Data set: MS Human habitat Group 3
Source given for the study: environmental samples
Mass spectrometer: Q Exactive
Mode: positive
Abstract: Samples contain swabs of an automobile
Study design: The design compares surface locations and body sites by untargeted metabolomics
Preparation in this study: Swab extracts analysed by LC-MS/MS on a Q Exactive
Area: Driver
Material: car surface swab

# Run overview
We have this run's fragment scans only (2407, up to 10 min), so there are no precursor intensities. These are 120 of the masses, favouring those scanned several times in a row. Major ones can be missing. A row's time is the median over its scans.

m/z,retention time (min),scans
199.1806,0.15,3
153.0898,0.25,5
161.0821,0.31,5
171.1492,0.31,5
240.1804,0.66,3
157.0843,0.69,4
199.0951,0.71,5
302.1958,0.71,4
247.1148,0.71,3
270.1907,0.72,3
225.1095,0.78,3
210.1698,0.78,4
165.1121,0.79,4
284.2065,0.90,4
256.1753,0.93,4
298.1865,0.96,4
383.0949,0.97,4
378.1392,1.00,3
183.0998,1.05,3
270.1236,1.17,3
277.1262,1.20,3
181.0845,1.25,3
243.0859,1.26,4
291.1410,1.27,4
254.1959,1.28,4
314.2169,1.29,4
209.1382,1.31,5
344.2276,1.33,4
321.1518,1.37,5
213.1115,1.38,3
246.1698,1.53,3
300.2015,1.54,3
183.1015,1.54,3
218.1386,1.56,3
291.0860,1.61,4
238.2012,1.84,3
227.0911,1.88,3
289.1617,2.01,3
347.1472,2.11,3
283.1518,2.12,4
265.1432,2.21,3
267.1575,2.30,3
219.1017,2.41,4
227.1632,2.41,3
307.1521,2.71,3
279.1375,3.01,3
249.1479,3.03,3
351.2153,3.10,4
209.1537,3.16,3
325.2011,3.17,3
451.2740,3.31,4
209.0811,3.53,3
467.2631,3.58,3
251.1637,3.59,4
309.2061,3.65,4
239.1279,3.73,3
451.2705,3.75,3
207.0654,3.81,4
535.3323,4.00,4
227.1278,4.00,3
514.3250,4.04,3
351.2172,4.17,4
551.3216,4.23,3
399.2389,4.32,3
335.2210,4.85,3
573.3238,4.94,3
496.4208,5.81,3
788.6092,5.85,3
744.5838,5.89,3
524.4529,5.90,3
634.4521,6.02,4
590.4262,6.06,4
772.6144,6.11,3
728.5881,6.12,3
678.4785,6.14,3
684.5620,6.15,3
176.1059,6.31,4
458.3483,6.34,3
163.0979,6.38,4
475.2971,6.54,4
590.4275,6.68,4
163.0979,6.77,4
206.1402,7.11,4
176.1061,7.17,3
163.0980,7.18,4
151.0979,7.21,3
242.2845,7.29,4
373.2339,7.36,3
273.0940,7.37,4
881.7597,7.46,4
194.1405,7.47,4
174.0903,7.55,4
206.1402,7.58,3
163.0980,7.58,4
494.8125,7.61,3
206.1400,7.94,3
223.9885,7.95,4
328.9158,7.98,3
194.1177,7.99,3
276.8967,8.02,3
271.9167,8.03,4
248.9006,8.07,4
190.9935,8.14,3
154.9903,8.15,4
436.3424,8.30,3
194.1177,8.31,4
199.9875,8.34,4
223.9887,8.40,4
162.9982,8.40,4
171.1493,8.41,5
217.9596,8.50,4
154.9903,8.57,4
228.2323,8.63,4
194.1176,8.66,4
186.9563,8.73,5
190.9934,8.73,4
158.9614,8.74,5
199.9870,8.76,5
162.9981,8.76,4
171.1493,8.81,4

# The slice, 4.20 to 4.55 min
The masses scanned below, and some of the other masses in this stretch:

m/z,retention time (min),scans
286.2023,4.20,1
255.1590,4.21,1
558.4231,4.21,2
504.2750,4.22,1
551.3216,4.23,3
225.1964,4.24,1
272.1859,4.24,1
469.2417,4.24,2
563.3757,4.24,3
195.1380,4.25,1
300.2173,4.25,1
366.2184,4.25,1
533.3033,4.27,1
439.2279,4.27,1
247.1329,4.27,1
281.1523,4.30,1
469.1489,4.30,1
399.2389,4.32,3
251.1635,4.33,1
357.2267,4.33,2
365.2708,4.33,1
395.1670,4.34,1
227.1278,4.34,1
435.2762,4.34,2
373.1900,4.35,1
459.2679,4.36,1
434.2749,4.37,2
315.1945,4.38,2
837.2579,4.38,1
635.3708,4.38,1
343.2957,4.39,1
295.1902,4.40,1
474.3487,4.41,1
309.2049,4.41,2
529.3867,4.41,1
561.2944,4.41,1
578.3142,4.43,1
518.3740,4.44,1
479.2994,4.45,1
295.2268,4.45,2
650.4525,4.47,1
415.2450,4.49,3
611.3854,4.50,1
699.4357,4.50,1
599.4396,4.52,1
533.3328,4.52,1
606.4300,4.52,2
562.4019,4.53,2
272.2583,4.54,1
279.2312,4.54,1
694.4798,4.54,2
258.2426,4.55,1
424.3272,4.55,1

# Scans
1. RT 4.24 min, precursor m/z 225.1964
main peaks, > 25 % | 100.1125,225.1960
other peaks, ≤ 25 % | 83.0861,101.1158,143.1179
Best structure, with high confidence: Dicyclohexylurea, O=C(NC1CCCCC1)NC1CCCCC1 (C13H24N2O, [M+H]+). Confidence 0.95. Class: Organic carbonic acids and derivatives.
Fragment ions: 225.1960 C13H25N2O+ precursor; 143.1179 C7H15N2O+ (piece *NC(=O)NC1CCCCC1); 100.1125 C6H14N+ (piece *NC1CCCCC1); 83.0861 C6H11+ (piece *C1CCCCC1)
Candidates for C13H24N2O [M+H]+, with the chance of each: Dicyclohexylurea, O=C(NC1CCCCC1)NC1CCCCC1 95%; not listed 5%

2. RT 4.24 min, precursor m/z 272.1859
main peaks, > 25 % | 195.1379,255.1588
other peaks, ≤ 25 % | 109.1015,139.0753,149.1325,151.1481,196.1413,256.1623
Ion formula C14H26NO4+; adduct and structure open. Confidence 1.00.
Fragment ions: 255.1588 C14H23O4+ loss of NH3; 195.1379 C12H19O2+ loss of C2H7NO2; 151.1481 C11H19+ loss of C3H7NO4; 149.1325 C11H17+ loss of C3H9NO4; 139.0753 C8H11O2+ loss of C6H15NO2; 109.1015 C8H13+ loss of C6H13NO4

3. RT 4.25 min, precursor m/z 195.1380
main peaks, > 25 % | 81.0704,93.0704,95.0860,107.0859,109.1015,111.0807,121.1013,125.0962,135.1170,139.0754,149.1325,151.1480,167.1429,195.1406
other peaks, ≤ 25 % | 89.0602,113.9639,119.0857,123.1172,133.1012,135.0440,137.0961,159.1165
Ion formula C12H19O2+; adduct and structure open. Confidence 1.00.
Fragment ions: 167.1429 C11H19O+ loss of CO; 159.1165 C12H15+ loss of 2 H2O; 151.1480 C11H19+ loss of CO2; 149.1325 C11H17+ loss of CH2O2; 139.0754 C8H11O2+ loss of C4H8; 137.0961 C9H13O+ loss of C3H6O; 135.1170 C10H15+ loss of C2H4O2; 133.1012 C10H13+ loss of C2H6O2; 125.0962 C8H13O+ loss of C4H6O; 123.1172 C9H15+ loss of C3H4O2; 121.1013 C9H13+ loss of C3H6O2; 119.0857 C9H11+ loss of C3H8O2; 111.0807 C7H11O+ loss of C5H8O; 109.1015 C8H13+ loss of C4H6O2; 107.0859 C8H11+ loss of C4H8O2; 95.0860 C7H11+ loss of C5H8O2; 93.0704 C7H9+ loss of C5H10O2; 81.0704 C6H9+ loss of C6H10O2

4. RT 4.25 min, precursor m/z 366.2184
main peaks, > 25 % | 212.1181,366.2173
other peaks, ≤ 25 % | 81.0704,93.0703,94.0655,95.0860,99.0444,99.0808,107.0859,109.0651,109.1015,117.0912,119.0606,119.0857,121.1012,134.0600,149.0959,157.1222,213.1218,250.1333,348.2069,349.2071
Tentative composition C22H28N3O2+. Confidence 0.64.
Fragment ions: 366.2173 C22H28N3O2+ precursor; 348.2069 C22H26N3O+ loss of H2O; 250.1333 C16H16N3+ loss of C6H12O2; 212.1181 C13H14N3+ loss of C9H14O2; 157.1222 C9H17O2+; 149.0959 C10H13O+; 134.0600 C8H8NO+; 121.1012 C9H13+; 119.0857 C9H11+; 119.0606 C7H7N2+; 117.0912 C6H13O2+; 109.1015 C8H13+; 109.0651 C7H9O+; 107.0859 C8H11+; 99.0808 C6H11O+; 99.0444 C5H7O2+; 95.0860 C7H11+; 94.0655 C6H8N+; 93.0703 C7H9+; 81.0704 C6H9+

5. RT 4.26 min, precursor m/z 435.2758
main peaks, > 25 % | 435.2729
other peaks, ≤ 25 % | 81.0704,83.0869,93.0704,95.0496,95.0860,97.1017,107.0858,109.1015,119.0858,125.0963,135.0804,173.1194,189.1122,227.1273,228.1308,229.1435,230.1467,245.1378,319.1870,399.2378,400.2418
Small ions: 125.0963 C8H13O+, 119.0858 C9H11+, 109.1015 C8H13+, 107.0858 C8H11+, 97.1017 C7H13+, 95.0860 C7H11+, 95.0496 C6H7O+, 93.0704 C7H9+, 81.0704 C6H9+. Tentative formulas, best first: C25H39O6+ 0.09.

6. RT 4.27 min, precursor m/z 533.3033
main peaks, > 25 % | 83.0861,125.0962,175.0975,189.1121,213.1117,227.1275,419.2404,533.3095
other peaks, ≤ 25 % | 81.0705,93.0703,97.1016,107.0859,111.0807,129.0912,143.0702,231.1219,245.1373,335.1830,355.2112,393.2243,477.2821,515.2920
Precursor loses H2O to 515.2920. Small ions: 129.0912 C7H13O2+, 125.0962 C8H13O+, 111.0807 C7H11O+, 107.0859 C8H11+, 97.1016 C7H13+, 93.0703 C7H9+, 83.0861 C6H11+, 81.0705 C6H9+.

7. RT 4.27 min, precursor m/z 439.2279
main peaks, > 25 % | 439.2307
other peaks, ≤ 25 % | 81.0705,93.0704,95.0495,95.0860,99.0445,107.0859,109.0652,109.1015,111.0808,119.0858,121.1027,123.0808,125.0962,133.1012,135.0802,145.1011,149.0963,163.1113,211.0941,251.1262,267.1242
Small ions: 149.0963 C10H13O+, 145.1011 C11H13+, 133.1012 C10H13+, 125.0962 C8H13O+, 123.0808 C8H11O+, 119.0858 C9H11+, 111.0808 C7H11O+, 109.1015 C8H13+, 109.0652 C7H9O+, 107.0859 C8H11+, 99.0445 C5H7O2+, 95.0860 C7H11+, 95.0495 C6H7O+, 93.0704 C7H9+, 81.0705 C6H9+.

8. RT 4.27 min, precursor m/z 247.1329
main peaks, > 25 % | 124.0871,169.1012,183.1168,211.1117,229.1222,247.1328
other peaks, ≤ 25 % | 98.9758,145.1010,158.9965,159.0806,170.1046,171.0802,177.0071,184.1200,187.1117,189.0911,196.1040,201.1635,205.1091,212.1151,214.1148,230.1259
Tentative composition C15H19O3+. The call may need more than this one scan. Confidence 0.57.
Fragment ions: 247.1328 C15H19O3+ precursor; 229.1222 C15H17O2+ loss of H2O; 211.1117 C15H15O+ loss of 2 H2O; 189.0911 C12H13O2+ loss of C3H6O; 187.1117 C13H15O+ loss of C2H4O2; 183.1168 C14H15+ loss of CH2O2 + H2O; 171.0802 C12H11O+ loss of C3H8O2; 169.1012 C13H13+ loss of C2H6O3; 159.0806 C11H11O+ loss of C4H8O2; 145.1010 C11H13+ loss of C4H6O3

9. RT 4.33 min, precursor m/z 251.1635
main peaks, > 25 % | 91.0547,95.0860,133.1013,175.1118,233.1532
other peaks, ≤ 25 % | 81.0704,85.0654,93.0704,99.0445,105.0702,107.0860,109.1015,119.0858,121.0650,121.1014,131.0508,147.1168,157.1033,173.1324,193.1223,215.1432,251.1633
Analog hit: 11-Hydroxydrim-7-en-6-one | CC1=CC(=O)C2C(C)(C)CCCC2(C)C1CO | [M+H]+ | delta +13.9793 | +O -H2. Ion C15H23O3+, neutral C15H22O3. The link is tentative.
Fragment ions: 251.1633 C15H23O3+ precursor; 233.1532 C15H21O2+ loss of H2O; 215.1432 C15H19O+ loss of 2 H2O; 193.1223 C12H17O2+ loss of C3H6O; 175.1118 C12H15O+ loss of C3H8O2; 147.1168 C11H15+ loss of C4H8O3; 133.1013 C10H13+ loss of C5H10O3; 121.1014 C9H13+ loss of C6H10O3; 121.0650 C8H9O+ loss of C7H14O2; 119.0858 C9H11+ loss of C6H12O3; 109.1015 C8H13+ loss of C7H10O3; 107.0860 C8H11+ loss of C7H12O3; 105.0702 C8H9+ loss of C7H14O3; 95.0860 C7H11+ loss of C8H12O3; 93.0704 C7H9+ loss of C8H14O3; 91.0547 C7H7+ loss of C8H16O3; 81.0704 C6H9+ loss of C9H14O3

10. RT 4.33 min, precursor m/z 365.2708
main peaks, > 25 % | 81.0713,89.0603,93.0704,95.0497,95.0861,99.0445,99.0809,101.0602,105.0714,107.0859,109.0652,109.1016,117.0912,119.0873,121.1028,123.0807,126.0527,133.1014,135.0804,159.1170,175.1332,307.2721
Small ions: 159.1170 C12H15+, 133.1014 C10H13+, 123.0807 C8H11O+, 117.0912 C6H13O2+, 109.1016 C8H13+, 109.0652 C7H9O+, 107.0859 C8H11+, 101.0602 C5H9O2+, 99.0809 C6H11O+, 99.0445 C5H7O2+, 95.0861 C7H11+, 95.0497 C6H7O+, 93.0704 C7H9+, 89.0603 C4H9O2+. Commonly read as 89.0603 (polyethylene glycol unit), though other structures fit.

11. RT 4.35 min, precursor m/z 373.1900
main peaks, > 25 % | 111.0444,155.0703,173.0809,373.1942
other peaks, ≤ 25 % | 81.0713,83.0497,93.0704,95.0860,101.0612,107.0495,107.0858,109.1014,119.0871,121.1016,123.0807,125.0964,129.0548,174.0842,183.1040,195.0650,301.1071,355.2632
Small ions: 155.0703 C8H11O3+, 129.0548 C6H9O3+, 125.0964 C8H13O+, 123.0807 C8H11O+, 121.1016 C9H13+, 111.0444 C6H7O2+, 109.1014 C8H13+, 107.0858 C8H11+, 107.0495 C7H7O+, 95.0860 C7H11+, 93.0704 C7H9+, 83.0497 C5H7O+.

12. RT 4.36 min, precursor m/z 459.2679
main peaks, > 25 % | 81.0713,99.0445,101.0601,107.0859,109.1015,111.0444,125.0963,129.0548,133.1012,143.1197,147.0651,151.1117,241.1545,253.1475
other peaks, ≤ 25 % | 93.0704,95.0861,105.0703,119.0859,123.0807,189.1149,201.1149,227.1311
Small ions: 151.1117 C10H15O+, 133.1012 C10H13+, 129.0548 C6H9O3+, 125.0963 C8H13O+, 123.0807 C8H11O+, 119.0859 C9H11+, 111.0444 C6H7O2+, 109.1015 C8H13+, 107.0859 C8H11+, 105.0703 C8H9+, 101.0601 C5H9O2+, 99.0445 C5H7O2+, 95.0861 C7H11+, 93.0704 C7H9+.

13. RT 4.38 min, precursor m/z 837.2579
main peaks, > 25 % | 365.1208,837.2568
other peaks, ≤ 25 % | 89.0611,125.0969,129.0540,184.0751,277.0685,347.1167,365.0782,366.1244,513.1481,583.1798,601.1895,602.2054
Likely formula C40H46O18 ([M+Na]+, ion C40H46NaO18+). This ion alone may not settle the call. Confidence 0.74.
Fragment ions: 837.2568 C40H46NaO18+ precursor; 601.1895 C28H34NaO13+; 365.1208 C16H22NaO8+; 365.0782 C22H14NaO4+; 277.0685 C12H14NaO6+; 129.0540 C6H9O3+; 125.0969 C8H13O+

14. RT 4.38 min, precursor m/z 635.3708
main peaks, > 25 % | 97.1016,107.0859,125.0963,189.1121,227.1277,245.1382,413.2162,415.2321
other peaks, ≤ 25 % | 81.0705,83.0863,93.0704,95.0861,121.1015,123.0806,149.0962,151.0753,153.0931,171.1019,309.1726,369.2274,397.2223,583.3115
Small ions: 171.1019 C9H15O3+, 149.0962 C10H13O+, 125.0963 C8H13O+, 123.0806 C8H11O+, 121.1015 C9H13+, 107.0859 C8H11+, 97.1016 C7H13+, 95.0861 C7H11+, 93.0704 C7H9+, 83.0863 C6H11+, 81.0705 C6H9+. Tentative formulas, best first: C35H56O8P+ 0.44.

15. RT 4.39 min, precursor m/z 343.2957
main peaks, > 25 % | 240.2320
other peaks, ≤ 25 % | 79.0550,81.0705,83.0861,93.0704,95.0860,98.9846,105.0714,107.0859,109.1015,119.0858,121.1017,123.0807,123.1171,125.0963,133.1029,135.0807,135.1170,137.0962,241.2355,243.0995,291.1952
Ion formula C19H39N2O3+; adduct and structure open. This scan alone may not settle the call. Confidence 0.98.
Fragment ions: 240.2320 C15H30NO+ loss of C4H9NO2; 137.0962 C9H13O+; 135.1170 C10H15+; 125.0963 C8H13O+; 123.1171 C9H15+; 123.0807 C8H11O+; 121.1017 C9H13+; 119.0858 C9H11+; 109.1015 C8H13+; 107.0859 C8H11+; 95.0860 C7H11+; 93.0704 C7H9+; 83.0861 C6H11+; 81.0705 C6H9+; 79.0550 C6H7+

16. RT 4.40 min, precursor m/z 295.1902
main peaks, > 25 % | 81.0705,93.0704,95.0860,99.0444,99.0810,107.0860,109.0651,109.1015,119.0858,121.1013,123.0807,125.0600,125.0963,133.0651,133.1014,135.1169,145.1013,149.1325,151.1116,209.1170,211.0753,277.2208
Ion formula C17H27O4+; adduct and structure open. Confidence 0.99.
Fragment ions: 209.1170 C12H17O3+ loss of C5H10O; 151.1116 C10H15O+ loss of C7H12O3; 149.1325 C11H17+ loss of C6H10O4; 145.1013 C11H13+ loss of C6H14O4; 135.1169 C10H15+ loss of C7H12O4; 133.1014 C10H13+ loss of C7H14O4; 133.0651 C9H9O+ loss of C8H18O3; 125.0963 C8H13O+ loss of C9H14O3; 125.0600 C7H9O2+ loss of C10H18O2; 123.0807 C8H11O+ loss of C9H16O3; 121.1013 C9H13+ loss of C8H14O4; 119.0858 C9H11+ loss of C8H16O4; 109.1015 C8H13+ loss of C9H14O4; 109.0651 C7H9O+ loss of C10H18O3; 107.0860 C8H11+ loss of C9H16O4; 99.0810 C6H11O+ loss of C11H16O3; 99.0444 C5H7O2+ loss of C12H20O2; 95.0860 C7H11+; 93.0704 C7H9+; 81.0705 C6H9+

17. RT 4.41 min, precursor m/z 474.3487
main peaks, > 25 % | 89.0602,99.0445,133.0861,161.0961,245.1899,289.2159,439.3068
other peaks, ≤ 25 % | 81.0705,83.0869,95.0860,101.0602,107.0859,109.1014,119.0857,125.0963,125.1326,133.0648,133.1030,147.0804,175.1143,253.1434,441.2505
Small ions: 133.0861 C6H13O3+, 125.1326 C9H17+, 125.0963 C8H13O+, 119.0857 C9H11+, 109.1014 C8H13+, 107.0859 C8H11+, 101.0602 C5H9O2+, 99.0445 C5H7O2+, 95.0860 C7H11+, 89.0602 C4H9O2+, 81.0705 C6H9+. Commonly read as 133.0861 (polyethylene glycol unit), 89.0602 (polyethylene glycol unit), though other structures fit.

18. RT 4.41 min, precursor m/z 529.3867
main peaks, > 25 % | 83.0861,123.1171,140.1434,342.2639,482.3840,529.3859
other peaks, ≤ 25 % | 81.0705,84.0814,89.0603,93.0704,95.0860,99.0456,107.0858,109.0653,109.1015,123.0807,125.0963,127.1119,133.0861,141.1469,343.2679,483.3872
Likely formula C28H52N2O7 ([M+H]+, ion C28H53N2O7+). This scan alone may not settle the call. Confidence 0.70.
Fragment ions: 529.3859 C28H53N2O7+ precursor; 342.2639 C19H36NO4+ loss of C9H17NO3; 140.1434 C9H18N+; 127.1119 C8H15O+; 125.0963 C8H13O+; 123.1171 C9H15+; 123.0807 C8H11O+; 109.1015 C8H13+; 109.0653 C7H9O+; 107.0858 C8H11+; 95.0860 C7H11+; 93.0704 C7H9+; 84.0814 C5H10N+; 83.0861 C6H11+; 81.0705 C6H9+

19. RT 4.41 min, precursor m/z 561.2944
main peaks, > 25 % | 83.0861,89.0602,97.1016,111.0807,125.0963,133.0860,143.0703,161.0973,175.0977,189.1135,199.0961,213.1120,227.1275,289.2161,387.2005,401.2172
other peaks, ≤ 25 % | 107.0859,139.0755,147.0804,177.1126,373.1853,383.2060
Small ions: 143.0703 C7H11O3+, 133.0860 C6H13O3+, 125.0963 C8H13O+, 111.0807 C7H11O+, 107.0859 C8H11+, 97.1016 C7H13+, 89.0602 C4H9O2+, 83.0861 C6H11+. Commonly read as 133.0860 (polyethylene glycol unit), 89.0602 (polyethylene glycol unit), though other structures fit.

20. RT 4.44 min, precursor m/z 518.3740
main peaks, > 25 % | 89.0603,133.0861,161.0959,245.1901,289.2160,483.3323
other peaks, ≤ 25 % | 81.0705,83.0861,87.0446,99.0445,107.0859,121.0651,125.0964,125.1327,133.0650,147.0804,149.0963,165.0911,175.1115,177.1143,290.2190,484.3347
Small ions: 149.0963 C10H13O+, 133.0861 C6H13O3+, 125.1327 C9H17+, 125.0964 C8H13O+, 121.0651 C8H9O+, 107.0859 C8H11+, 99.0445 C5H7O2+, 89.0603 C4H9O2+, 87.0446 C4H7O2+, 83.0861 C6H11+, 81.0705 C6H9+. Commonly read as 133.0861 (polyethylene glycol unit), 89.0603 (polyethylene glycol unit), though other structures fit.

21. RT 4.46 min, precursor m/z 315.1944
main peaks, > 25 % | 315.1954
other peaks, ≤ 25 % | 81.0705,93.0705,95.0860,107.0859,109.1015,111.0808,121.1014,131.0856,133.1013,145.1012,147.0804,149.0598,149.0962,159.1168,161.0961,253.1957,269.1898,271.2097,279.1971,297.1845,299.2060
Ion formula C20H27O3+; adduct and structure open. Confidence 1.00.
Fragment ions: 315.1954 C20H27O3+ precursor; 297.1845 C20H25O2+ loss of H2O; 269.1898 C19H25O+ loss of CH2O2; 253.1957 C19H25+ loss of CH2O3; 161.0961 C11H13O+ loss of C9H14O2; 159.1168 C12H15+ loss of C8H12O3; 149.0962 C10H13O+ loss of C10H14O2; 149.0598 C9H9O2+ loss of C11H18O; 147.0804 C10H11O+ loss of C10H16O2; 145.1012 C11H13+ loss of C9H14O3; 133.1013 C10H13+ loss of C10H14O3; 131.0856 C10H11+ loss of C10H16O3; 121.1014 C9H13+ loss of C11H14O3; 111.0808 C7H11O+; 109.1015 C8H13+; 107.0859 C8H11+; 95.0860 C7H11+; 93.0705 C7H9+; 81.0705 C6H9+
Candidates for C20H26O3 [M+H]+, with the chance of each: 12-Oxograndiflorenic acid, C=C1CC23CCC4C(C)(C(=O)O)CCCC4(C)C2=CC(=O)C1C3 6%; CC(C)c1ccc2c(c1)C(=O)CC1C(C)(C(=O)O)CCCC21C 5%; C=CC1(C)C=C2CCC3C(C)(C(=O)O)CCCC3(C)C2=CC1=O (in silico) 5%; not listed 84%

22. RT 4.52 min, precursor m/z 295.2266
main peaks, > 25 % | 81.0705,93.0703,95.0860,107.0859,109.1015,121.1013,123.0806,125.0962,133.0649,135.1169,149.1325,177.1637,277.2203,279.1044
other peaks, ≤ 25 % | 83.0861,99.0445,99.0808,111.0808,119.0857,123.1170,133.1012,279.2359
Likely formula C18H30O3 ([M+H]+, ion C18H31O3+). Confidence 0.94.
Fragment ions: 177.1637 C13H21+ loss of C5H10O3; 149.1325 C11H17+ loss of C7H14O3; 135.1169 C10H15+ loss of C8H16O3; 133.1012 C10H13+ loss of C8H18O3; 133.0649 C9H9O+; 125.0962 C8H13O+ loss of C10H18O2; 123.1170 C9H15+ loss of C9H16O3; 123.0806 C8H11O+ loss of C10H20O2; 121.1013 C9H13+ loss of C9H18O3; 119.0857 C9H11+ loss of C9H20O3; 111.0808 C7H11O+ loss of C11H20O2; 109.1015 C8H13+ loss of C10H18O3; 107.0859 C8H11+ loss of C10H20O3; 99.0808 C6H11O+ loss of C12H20O2; 99.0445 C5H7O2+ loss of C13H24O; 95.0860 C7H11+; 93.0703 C7H9+; 83.0861 C6H11+; 81.0705 C6H9+

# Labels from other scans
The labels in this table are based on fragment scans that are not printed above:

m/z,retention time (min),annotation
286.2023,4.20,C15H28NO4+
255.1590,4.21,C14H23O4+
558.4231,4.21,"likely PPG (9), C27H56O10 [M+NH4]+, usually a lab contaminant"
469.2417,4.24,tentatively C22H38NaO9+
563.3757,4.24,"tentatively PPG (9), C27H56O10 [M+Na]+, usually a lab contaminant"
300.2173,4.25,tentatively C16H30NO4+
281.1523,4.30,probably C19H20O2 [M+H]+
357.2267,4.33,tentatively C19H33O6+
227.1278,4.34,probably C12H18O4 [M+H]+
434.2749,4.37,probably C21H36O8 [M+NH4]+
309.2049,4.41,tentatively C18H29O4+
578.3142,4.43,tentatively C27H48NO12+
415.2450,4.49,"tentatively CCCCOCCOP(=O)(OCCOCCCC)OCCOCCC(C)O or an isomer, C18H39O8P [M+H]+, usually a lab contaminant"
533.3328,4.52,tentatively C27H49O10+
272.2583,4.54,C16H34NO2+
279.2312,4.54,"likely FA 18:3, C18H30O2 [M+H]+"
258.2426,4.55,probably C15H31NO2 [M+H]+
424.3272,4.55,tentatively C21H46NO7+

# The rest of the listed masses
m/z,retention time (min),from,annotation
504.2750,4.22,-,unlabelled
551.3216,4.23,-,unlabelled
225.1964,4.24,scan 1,"Dicyclohexylurea, C13H24N2O [M+H]+, usually a lab contaminant"
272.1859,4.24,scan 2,C14H26NO4+
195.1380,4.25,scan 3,C12H19O2+
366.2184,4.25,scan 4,tentatively C22H28N3O2+
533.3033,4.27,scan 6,unlabelled
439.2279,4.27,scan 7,unlabelled
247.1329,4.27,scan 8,tentatively C15H19O3+
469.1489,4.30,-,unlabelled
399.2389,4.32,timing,probably [M+H-H2O]+ of the molecule that gives 434.2749 (C21H36O8)
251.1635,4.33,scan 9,probably C15H22O3 [M+H]+
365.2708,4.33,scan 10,unlabelled
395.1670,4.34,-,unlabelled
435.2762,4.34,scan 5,unlabelled
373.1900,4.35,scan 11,unlabelled
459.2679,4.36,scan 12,unlabelled
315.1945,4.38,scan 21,C20H27O3+
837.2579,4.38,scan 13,probably C40H46O18 [M+Na]+
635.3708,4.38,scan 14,unlabelled
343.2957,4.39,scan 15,probably C19H39N2O3+
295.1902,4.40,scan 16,C17H27O4+
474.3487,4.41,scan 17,unlabelled
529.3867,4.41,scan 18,probably C28H52N2O7 [M+H]+
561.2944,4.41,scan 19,unlabelled
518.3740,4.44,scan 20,unlabelled
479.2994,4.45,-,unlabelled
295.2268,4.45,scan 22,probably C18H30O3 [M+H]+
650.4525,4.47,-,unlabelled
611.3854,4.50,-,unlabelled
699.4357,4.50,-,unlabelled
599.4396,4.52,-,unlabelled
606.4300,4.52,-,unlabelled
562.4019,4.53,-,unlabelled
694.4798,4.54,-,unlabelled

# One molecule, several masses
- At 4.37 min, 2 masses probably come from one molecule, C21H36O8: 434.2749 [M+NH4]+ and 399.2389 [M+H-H2O]+.